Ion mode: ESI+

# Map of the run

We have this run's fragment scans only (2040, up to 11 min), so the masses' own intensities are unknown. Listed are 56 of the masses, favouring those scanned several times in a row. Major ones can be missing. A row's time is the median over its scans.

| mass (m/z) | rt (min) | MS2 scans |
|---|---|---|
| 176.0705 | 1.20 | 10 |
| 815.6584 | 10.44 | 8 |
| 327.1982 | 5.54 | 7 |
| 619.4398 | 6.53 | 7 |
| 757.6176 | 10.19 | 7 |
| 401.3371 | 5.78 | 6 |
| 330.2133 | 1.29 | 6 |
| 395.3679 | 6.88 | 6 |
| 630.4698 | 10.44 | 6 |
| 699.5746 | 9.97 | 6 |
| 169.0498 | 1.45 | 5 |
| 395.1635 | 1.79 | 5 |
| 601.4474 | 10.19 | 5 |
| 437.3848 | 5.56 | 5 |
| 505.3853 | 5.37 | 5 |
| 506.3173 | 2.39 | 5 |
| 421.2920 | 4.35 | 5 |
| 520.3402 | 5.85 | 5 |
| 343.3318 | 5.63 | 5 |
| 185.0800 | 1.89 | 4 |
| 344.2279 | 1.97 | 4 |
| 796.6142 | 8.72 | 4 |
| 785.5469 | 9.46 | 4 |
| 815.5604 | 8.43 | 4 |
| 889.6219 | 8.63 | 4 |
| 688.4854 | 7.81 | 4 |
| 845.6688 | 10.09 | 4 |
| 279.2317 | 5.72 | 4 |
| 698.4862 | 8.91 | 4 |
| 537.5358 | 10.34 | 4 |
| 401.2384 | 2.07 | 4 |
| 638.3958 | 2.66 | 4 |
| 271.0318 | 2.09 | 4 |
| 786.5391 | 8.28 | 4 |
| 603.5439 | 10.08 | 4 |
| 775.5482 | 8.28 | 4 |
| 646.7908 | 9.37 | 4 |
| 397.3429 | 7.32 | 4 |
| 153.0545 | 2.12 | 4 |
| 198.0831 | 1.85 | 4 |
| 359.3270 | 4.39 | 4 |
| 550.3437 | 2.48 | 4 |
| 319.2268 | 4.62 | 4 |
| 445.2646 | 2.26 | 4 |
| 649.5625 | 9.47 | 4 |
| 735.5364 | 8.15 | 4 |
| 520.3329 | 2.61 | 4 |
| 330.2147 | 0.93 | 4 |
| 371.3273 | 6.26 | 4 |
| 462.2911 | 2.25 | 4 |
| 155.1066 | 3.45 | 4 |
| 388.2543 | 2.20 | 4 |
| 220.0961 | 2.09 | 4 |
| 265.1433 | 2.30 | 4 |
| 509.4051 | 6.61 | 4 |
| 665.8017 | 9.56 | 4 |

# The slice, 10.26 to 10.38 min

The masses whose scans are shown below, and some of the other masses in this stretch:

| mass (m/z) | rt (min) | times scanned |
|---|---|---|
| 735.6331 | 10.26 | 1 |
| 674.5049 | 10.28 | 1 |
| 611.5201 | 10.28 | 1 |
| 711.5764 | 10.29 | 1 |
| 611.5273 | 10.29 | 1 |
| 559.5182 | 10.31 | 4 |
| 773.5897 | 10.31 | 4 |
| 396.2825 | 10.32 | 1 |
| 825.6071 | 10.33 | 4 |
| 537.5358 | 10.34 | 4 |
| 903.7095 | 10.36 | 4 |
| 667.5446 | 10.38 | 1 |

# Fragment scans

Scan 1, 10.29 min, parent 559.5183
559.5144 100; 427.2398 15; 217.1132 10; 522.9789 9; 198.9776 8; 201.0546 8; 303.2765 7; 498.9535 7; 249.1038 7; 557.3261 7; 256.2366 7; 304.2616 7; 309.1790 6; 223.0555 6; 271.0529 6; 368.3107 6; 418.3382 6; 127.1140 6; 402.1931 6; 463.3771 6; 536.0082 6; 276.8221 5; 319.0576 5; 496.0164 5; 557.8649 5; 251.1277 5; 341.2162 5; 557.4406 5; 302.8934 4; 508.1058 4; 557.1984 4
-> Best ion formula, uncertain: C34H68N2NaO2+. This ion alone may not settle the call.

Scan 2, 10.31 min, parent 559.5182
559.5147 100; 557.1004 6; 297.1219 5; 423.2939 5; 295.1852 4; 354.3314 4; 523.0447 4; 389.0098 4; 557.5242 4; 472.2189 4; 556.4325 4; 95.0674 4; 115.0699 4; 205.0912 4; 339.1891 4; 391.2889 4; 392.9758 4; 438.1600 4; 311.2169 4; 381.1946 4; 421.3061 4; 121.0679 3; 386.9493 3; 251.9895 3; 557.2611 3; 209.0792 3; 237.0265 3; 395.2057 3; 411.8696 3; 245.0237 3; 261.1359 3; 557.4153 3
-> Best ion formula, uncertain: C34H68N2NaO2+. This ion alone may not settle the call.

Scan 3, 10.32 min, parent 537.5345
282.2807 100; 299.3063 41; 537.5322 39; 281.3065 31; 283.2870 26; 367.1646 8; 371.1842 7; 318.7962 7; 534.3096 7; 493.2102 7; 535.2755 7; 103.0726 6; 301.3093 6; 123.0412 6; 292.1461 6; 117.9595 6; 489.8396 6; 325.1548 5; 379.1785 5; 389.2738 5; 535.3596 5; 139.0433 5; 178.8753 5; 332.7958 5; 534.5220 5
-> Best ion formula, uncertain: C34H69N2O2+.
Peak assignments:
537.5322 = C34H69N2O2+ (precursor)
299.3063 = C18H39N2O+
282.2807 = C18H36NO+
Candidates for C34H68N2O2 [M+H]+, with the chance of each:
N-[2-(hexadecanoylamino)ethyl]hexadecanamide, CCCCCCCCCCCCCCCC(=O)NCCNC(=O)CCCCCCCCCCCCCCC 39%
2-hexyl-N-[2-(2-hexyldecanoylamino)ethyl]decanamide, CCCCCCCCC(CCCCCC)C(=O)NCCNC(=O)C(CCCCCC)CCCCCCCC 10%
none of these 51%

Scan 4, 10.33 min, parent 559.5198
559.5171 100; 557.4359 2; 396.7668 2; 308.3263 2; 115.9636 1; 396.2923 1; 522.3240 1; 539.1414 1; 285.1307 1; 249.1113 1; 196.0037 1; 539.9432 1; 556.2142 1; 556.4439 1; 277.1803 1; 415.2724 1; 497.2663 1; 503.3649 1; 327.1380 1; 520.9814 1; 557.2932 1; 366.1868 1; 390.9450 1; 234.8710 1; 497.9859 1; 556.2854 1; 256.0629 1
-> Best ion formula, uncertain: C34H68N2NaO2+. This ion alone may not settle the call.

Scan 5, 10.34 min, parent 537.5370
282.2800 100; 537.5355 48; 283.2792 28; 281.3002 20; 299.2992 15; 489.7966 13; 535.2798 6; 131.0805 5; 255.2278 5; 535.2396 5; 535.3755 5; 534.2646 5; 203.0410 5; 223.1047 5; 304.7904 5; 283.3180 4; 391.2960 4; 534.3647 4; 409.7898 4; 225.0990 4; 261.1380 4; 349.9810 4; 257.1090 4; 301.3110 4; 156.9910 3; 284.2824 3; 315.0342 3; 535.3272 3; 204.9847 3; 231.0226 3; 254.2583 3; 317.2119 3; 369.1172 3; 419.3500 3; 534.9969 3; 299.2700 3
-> Best ion formula, uncertain: C34H69N2O2+. A better scan would help confirm this.
Peak assignments:
537.5355 = C34H69N2O2+ (precursor)
282.2800 = C18H36NO+
131.0805 = C5H11N2O2+
Candidates for C34H68N2O2 [M+H]+, with the chance of each:
N-[2-(hexadecanoylamino)ethyl]hexadecanamide, CCCCCCCCCCCCCCCC(=O)NCCNC(=O)CCCCCCCCCCCCCCC 22%
2-hexyl-N-[2-(2-hexyldecanoylamino)ethyl]decanamide, CCCCCCCCC(CCCCCC)C(=O)NCCNC(=O)C(CCCCCC)CCCCCCCC 5%
none of these 73%

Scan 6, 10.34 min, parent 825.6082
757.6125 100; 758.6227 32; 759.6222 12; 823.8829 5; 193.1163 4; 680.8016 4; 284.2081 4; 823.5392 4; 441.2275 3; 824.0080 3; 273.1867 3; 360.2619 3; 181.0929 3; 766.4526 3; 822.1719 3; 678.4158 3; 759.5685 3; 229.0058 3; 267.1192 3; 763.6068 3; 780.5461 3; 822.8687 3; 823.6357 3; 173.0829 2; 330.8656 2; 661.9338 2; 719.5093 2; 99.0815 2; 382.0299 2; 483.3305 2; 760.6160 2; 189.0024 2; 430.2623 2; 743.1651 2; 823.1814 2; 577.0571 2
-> Best ion formula, uncertain: C44H87N2NaO8P+. This ion alone may not settle the call.

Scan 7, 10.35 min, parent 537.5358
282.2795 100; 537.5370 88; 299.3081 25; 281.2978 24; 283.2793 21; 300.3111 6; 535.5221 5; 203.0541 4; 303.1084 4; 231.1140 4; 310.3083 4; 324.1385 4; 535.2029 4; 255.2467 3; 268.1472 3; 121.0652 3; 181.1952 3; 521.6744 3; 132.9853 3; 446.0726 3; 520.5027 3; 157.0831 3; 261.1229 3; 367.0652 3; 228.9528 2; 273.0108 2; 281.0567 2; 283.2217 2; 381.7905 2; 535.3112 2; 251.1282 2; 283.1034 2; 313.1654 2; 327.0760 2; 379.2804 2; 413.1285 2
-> Best ion formula, uncertain: C34H69N2O2+. A better scan would help confirm this.
Peak assignments:
537.5370 = C34H69N2O2+ (precursor)
310.3083 = C20H40NO+
282.2795 = C18H36NO+
Candidates for C34H68N2O2 [M+H]+, with the chance of each:
N-[2-(hexadecanoylamino)ethyl]hexadecanamide, CCCCCCCCCCCCCCCC(=O)NCCNC(=O)CCCCCCCCCCCCCCC 33%
2-hexyl-N-[2-(2-hexyldecanoylamino)ethyl]decanamide, CCCCCCCCC(CCCCCC)C(=O)NCCNC(=O)C(CCCCCC)CCCCCCCC 5%
none of these 62%

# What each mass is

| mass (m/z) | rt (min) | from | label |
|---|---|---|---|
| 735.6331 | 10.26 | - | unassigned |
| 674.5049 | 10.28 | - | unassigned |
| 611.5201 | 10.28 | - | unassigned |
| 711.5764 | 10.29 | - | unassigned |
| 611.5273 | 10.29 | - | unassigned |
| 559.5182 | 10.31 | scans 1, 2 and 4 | tentatively C34H68N2NaO2+ |
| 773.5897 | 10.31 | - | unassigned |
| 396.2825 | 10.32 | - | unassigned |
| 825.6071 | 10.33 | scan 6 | tentatively C44H87N2NaO8P+ |
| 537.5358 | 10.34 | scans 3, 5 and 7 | tentatively C34H69N2O2+ |
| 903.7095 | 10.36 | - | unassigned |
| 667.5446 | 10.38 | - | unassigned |